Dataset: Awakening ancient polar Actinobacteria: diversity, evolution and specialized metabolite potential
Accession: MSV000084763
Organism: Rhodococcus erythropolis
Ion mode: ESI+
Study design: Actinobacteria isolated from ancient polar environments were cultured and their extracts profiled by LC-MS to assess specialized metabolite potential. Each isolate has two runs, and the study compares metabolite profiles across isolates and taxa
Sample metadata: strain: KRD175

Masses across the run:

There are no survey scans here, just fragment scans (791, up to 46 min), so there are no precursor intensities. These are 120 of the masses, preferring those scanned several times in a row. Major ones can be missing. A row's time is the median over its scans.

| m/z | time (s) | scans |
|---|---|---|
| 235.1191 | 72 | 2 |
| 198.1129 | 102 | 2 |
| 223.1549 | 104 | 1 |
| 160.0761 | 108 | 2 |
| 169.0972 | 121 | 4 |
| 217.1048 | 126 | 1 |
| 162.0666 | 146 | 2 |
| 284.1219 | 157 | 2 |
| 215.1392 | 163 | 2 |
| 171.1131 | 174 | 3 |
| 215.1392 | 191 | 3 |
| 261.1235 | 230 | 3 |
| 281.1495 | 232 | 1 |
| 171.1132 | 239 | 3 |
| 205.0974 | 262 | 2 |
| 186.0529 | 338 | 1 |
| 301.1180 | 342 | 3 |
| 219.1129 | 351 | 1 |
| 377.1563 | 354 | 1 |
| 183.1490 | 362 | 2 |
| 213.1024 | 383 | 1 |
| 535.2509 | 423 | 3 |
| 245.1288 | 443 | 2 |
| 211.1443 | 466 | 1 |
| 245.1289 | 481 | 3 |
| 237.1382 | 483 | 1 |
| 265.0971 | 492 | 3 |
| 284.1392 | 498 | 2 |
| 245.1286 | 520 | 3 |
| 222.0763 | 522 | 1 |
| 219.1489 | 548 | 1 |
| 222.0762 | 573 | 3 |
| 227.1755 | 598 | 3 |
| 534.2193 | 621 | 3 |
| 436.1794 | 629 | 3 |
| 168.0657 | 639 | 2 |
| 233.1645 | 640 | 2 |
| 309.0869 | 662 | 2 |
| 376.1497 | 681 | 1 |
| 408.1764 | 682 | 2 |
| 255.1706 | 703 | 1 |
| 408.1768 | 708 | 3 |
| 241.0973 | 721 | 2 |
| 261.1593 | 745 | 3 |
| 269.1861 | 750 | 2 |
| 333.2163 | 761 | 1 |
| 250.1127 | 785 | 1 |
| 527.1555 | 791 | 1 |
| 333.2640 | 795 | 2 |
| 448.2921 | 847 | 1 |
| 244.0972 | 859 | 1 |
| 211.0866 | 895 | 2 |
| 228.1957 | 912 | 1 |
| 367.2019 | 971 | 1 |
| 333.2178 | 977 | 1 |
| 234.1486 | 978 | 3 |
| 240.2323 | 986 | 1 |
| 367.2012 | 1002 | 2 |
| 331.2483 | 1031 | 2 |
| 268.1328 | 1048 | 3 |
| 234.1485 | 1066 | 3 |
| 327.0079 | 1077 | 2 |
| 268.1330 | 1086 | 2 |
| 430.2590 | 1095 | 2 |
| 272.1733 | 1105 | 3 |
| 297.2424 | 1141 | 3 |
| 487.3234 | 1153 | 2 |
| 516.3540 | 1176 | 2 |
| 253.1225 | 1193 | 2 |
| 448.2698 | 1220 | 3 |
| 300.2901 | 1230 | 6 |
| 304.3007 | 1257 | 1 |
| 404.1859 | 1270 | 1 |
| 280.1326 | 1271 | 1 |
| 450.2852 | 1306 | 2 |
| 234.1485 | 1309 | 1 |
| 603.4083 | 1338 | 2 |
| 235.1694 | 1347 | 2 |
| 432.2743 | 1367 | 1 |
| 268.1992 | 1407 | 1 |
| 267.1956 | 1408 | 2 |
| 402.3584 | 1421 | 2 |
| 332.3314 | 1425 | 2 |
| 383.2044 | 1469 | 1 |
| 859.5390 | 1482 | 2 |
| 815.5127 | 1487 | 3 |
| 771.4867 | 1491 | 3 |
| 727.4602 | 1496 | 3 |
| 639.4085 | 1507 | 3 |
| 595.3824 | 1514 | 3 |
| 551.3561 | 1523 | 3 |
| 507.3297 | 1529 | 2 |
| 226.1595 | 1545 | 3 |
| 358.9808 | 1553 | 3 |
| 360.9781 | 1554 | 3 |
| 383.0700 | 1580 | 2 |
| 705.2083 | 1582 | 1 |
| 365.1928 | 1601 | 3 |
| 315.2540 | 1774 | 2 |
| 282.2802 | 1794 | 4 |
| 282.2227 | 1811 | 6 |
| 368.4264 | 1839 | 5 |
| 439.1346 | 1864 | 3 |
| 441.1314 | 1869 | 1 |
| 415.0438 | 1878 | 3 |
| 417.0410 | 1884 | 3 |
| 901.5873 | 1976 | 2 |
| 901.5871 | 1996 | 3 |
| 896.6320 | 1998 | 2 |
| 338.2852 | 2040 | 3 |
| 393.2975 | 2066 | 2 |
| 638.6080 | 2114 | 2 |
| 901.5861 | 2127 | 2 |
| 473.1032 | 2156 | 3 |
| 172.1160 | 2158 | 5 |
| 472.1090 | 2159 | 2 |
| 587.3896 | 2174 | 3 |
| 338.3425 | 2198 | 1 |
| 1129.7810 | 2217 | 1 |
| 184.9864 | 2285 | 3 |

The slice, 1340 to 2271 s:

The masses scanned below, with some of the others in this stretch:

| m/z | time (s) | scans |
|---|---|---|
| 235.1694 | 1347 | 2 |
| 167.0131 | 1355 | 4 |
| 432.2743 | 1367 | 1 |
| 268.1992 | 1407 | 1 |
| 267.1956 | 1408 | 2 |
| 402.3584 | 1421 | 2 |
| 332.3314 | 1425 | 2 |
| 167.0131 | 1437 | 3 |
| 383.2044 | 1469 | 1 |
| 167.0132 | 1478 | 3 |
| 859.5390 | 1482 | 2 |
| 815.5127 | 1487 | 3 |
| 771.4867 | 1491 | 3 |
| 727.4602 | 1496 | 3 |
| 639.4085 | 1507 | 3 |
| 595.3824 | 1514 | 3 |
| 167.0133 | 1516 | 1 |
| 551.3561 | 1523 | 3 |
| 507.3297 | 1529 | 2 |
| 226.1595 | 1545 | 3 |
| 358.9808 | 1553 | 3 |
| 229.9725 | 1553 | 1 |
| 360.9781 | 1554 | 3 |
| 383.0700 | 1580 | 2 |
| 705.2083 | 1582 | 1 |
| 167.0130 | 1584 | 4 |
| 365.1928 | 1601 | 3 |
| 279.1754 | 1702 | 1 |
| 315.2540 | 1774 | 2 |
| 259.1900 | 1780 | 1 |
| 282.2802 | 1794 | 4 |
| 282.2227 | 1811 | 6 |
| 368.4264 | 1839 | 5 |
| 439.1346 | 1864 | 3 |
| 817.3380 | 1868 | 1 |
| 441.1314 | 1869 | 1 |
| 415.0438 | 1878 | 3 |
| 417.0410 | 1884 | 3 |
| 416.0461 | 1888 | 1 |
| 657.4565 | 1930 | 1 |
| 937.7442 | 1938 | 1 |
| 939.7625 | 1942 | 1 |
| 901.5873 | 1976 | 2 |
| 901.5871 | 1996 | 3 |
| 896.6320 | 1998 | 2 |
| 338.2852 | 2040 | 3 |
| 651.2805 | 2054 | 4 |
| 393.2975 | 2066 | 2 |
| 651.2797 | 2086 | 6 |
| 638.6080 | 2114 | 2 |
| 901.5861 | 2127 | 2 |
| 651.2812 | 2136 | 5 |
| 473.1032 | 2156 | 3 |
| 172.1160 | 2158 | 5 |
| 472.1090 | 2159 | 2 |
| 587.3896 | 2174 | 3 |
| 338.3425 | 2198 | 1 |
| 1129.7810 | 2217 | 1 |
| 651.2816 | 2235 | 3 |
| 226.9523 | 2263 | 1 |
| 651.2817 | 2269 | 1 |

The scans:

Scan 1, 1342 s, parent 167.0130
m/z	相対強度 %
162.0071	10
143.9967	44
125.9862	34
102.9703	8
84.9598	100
Likely inorganic or metal-containing ion.

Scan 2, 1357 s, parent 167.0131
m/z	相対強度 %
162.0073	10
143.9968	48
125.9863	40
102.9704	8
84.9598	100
Likely inorganic or metal-containing ion.

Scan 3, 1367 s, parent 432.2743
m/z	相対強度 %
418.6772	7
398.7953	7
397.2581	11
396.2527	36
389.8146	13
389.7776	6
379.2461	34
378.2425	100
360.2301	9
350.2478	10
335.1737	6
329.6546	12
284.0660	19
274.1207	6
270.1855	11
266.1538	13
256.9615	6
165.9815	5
Mass differences fit 2 H2O to 396.2527, 3 H2O to 378.2425. Ion formula probably C23H39NNaO5+.

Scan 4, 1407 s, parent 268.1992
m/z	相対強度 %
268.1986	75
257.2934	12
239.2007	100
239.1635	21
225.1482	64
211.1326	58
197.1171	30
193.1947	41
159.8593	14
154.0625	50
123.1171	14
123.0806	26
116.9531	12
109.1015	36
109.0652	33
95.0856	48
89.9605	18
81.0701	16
Unassigned.

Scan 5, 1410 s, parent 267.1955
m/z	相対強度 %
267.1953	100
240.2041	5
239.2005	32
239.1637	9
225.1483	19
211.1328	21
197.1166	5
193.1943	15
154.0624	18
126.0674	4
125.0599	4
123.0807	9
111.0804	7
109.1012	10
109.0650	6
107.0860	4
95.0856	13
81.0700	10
Mass differences fit CO to 239.2005, C3H6 to 225.1483, C4H8 to 211.1328, C2H2O3 to 193.1943. Ion formula probably C16H27O3+.

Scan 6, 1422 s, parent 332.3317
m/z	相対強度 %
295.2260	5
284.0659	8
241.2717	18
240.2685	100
[M]+ of C23H42N; probably Benzyl-dimethyl-tetradecylammonium, CCCCCCCCCCCCCC[N+](C)(C)Cc1ccccc1 or a near isomer. A better scan would help confirm this.

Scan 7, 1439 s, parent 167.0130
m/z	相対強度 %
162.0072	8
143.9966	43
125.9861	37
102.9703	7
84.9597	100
Likely inorganic or metal-containing ion.

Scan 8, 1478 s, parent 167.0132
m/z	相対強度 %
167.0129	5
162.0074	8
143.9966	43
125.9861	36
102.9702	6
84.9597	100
Likely inorganic or metal-containing ion.

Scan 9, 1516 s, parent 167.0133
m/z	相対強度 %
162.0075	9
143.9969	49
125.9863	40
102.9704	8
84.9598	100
Likely inorganic or metal-containing ion.

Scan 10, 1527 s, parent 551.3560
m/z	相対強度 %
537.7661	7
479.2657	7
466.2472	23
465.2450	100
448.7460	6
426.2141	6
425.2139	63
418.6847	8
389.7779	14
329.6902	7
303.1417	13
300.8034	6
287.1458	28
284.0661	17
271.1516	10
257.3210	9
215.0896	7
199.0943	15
Likely formula C29H52O8 ([M+Na]+, ion C29H52NaO8+).

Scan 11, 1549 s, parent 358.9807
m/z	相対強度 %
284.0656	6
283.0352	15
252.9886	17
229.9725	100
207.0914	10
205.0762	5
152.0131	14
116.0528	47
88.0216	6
Likely aluminium adduct ion: AlC15H8O7S+.

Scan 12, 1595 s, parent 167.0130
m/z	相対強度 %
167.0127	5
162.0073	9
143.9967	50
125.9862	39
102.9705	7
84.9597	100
Likely inorganic or metal-containing ion.

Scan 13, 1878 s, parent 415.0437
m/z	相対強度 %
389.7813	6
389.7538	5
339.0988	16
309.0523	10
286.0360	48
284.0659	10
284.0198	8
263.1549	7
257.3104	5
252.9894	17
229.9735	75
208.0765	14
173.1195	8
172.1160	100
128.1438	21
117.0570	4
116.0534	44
Mass differences fit C6H10O5 to 252.9894.

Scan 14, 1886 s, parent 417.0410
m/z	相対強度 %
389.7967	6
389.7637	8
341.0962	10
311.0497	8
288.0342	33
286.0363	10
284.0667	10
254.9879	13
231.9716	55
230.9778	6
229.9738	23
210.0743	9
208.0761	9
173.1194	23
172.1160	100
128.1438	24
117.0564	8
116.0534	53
Mass differences fit C6H10O5 to 254.9879. Candidate ion formulas, none certain: C13H18N2NaO8S2+, score 0.44.

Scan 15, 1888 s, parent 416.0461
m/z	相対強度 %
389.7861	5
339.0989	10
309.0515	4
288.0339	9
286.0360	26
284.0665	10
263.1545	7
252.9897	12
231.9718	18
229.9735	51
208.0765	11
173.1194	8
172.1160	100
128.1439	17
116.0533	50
Candidate ion formulas, none certain: C14H19NNaO8S2+, score 0.31.

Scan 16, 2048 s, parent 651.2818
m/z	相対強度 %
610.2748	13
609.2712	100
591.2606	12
Mass differences fit C2H2O to 609.2712, C2H4O2 to 591.2606. Candidate ion formulas, none certain: C34H44NaO11+, score 0.13.

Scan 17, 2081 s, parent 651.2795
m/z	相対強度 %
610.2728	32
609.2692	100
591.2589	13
Mass differences fit C2H2O to 609.2692, C2H4O2 to 591.2589.

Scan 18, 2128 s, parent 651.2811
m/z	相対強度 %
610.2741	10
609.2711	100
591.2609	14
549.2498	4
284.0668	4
Mass differences fit C2H2O to 609.2711. Candidate ion formulas, none certain: C34H44NaO11+, score 0.08.

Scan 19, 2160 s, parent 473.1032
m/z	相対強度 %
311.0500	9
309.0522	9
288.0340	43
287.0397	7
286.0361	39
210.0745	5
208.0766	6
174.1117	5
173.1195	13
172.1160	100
Candidate ion formulas, none certain: C22H21N2O8S+, score 0.19.

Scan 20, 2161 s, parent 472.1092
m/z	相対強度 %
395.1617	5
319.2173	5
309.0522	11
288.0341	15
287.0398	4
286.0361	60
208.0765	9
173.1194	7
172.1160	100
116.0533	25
Unassigned.

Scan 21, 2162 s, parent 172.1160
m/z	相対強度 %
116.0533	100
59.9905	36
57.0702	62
The ion is C9H18NS+.

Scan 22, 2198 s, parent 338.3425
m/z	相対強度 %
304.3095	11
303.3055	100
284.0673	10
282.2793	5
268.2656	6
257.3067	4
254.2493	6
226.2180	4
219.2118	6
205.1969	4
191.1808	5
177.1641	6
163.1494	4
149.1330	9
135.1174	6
The ion is C22H44NO+.

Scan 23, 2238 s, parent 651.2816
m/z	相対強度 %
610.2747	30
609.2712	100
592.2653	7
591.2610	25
Mass differences fit C2H2O to 609.2712, C2H4O2 to 591.2610. Candidate ion formulas, none certain: C34H44NaO11+, score 0.13.

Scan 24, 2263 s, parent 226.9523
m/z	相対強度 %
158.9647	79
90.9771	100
Likely salt cluster ion.

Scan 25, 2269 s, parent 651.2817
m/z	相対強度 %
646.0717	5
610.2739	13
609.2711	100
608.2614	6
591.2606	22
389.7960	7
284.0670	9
Mass differences fit C2H2O to 609.2711, C2H4O2 to 591.2606.

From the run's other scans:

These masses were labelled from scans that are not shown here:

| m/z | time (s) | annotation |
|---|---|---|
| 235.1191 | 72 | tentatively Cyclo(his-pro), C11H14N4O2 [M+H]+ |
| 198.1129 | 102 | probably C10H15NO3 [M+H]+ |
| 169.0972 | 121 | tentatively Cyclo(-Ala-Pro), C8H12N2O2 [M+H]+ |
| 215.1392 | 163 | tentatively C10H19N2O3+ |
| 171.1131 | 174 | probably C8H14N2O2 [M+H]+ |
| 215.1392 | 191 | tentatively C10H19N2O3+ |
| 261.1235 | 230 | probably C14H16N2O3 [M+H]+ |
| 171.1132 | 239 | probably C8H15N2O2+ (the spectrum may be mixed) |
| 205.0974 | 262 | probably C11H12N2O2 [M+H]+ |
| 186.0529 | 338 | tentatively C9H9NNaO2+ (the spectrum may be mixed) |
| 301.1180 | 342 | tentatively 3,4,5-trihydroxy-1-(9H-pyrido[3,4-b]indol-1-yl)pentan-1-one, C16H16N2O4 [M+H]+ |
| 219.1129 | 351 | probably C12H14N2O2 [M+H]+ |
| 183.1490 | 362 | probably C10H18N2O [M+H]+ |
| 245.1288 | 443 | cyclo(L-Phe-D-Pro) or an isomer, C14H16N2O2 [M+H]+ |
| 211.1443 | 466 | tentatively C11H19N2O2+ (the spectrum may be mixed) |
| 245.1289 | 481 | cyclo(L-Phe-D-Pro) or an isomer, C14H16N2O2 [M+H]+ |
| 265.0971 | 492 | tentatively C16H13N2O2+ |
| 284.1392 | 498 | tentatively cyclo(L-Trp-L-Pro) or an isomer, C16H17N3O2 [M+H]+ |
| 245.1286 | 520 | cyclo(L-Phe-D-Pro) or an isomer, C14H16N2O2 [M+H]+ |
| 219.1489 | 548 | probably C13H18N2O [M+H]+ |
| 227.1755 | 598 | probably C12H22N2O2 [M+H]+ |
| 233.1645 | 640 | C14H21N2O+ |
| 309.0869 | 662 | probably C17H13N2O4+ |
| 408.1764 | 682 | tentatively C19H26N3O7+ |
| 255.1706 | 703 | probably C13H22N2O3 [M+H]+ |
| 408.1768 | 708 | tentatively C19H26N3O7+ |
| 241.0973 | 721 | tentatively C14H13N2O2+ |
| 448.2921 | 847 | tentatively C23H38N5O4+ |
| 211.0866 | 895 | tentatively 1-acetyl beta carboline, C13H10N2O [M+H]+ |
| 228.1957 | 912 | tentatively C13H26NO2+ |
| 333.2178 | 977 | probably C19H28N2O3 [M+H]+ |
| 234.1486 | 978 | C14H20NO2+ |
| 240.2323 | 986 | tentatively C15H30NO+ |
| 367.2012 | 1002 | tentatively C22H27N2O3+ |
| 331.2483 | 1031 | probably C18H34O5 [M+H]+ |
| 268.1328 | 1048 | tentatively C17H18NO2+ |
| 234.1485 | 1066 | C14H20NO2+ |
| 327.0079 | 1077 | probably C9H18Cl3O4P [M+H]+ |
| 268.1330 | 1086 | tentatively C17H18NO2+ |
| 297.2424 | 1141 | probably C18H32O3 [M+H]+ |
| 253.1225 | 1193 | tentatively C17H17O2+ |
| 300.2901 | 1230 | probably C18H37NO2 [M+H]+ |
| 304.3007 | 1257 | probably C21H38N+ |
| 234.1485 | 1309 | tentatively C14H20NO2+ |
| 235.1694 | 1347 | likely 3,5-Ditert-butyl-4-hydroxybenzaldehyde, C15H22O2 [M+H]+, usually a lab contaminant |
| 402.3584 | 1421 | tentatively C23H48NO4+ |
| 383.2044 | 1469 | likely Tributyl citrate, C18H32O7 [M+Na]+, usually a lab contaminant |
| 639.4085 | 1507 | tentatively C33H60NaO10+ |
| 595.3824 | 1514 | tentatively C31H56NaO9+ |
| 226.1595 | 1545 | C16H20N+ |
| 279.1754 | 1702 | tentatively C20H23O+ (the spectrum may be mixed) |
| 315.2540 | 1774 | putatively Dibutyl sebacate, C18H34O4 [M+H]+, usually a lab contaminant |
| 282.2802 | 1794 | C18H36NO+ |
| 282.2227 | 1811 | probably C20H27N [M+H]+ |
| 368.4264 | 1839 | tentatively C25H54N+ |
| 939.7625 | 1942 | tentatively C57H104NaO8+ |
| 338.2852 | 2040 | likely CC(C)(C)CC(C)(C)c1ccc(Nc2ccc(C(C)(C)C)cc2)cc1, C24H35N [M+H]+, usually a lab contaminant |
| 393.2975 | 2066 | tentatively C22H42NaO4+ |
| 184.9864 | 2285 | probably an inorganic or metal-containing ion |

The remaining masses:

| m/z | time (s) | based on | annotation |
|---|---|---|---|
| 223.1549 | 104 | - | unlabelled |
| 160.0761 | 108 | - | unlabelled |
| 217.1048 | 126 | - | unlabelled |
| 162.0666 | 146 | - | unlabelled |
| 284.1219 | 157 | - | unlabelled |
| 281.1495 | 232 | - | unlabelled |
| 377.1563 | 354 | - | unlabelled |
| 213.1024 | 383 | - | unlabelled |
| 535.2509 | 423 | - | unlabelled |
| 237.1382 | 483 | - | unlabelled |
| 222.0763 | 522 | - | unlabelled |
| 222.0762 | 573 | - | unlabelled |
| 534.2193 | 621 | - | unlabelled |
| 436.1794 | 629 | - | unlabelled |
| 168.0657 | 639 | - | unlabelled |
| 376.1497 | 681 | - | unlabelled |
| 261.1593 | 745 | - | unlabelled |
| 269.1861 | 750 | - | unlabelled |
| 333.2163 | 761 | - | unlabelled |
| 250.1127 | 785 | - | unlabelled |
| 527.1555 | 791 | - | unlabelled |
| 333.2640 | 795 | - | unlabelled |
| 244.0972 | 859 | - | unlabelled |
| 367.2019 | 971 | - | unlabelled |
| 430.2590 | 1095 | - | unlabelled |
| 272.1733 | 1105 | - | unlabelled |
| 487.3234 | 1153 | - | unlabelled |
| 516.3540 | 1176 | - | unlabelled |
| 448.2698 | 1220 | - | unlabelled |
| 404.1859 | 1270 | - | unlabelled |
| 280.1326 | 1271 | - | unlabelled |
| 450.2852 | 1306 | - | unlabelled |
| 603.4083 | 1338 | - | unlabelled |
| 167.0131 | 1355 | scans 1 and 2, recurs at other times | probably an inorganic or metal-containing ion (perhaps background, or a peak's tail) |
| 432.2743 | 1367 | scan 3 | tentatively C23H39NNaO5+ |
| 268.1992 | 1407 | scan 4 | unlabelled |
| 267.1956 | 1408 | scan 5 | tentatively C16H27O3+ |
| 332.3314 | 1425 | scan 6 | likely Benzyl-dimethyl-tetradecylammonium or an isomer, C23H42N [M]+, usually a lab contaminant |
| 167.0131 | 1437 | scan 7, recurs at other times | probably an inorganic or metal-containing ion (perhaps background, or a peak's tail) |
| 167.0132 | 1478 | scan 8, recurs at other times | probably an inorganic or metal-containing ion (perhaps background, or a peak's tail) |
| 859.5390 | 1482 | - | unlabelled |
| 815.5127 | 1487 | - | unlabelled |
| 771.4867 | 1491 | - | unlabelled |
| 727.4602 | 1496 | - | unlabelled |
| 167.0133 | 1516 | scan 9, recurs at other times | probably an inorganic or metal-containing ion (perhaps background, or a peak's tail) |
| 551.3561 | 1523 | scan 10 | probably C29H52O8 [M+Na]+ |
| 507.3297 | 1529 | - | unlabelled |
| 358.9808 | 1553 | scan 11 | probably an aluminium adduct ion |
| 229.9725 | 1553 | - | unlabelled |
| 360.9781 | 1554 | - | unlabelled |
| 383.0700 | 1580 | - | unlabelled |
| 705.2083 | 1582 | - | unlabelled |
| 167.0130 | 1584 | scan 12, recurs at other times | probably an inorganic or metal-containing ion (perhaps background, or a peak's tail) |
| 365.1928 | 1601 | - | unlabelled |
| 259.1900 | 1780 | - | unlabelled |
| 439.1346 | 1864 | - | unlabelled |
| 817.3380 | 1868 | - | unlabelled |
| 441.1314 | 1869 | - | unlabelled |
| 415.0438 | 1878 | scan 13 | unlabelled |
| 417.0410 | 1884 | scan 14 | unlabelled |
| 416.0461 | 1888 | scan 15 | unlabelled |
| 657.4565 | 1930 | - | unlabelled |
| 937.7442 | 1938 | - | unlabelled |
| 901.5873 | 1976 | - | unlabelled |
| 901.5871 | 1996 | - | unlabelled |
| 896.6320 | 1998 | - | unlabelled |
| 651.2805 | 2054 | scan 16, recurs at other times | unlabelled (perhaps background, or a peak's tail) |
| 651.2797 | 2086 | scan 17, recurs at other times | unlabelled (perhaps background, or a peak's tail) |
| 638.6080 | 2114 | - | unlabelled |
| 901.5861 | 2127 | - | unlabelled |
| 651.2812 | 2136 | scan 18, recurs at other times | unlabelled (perhaps background, or a peak's tail) |
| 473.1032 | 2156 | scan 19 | unlabelled |
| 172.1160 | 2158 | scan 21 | C9H18NS+ |
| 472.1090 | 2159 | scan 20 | unlabelled |
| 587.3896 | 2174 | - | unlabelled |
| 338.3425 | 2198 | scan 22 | C22H44NO+ |
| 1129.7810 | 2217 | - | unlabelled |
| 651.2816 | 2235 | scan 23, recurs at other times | unlabelled (perhaps background, or a peak's tail) |
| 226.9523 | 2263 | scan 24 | probably a salt cluster ion |
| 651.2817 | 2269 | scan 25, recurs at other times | unlabelled (perhaps background, or a peak's tail) |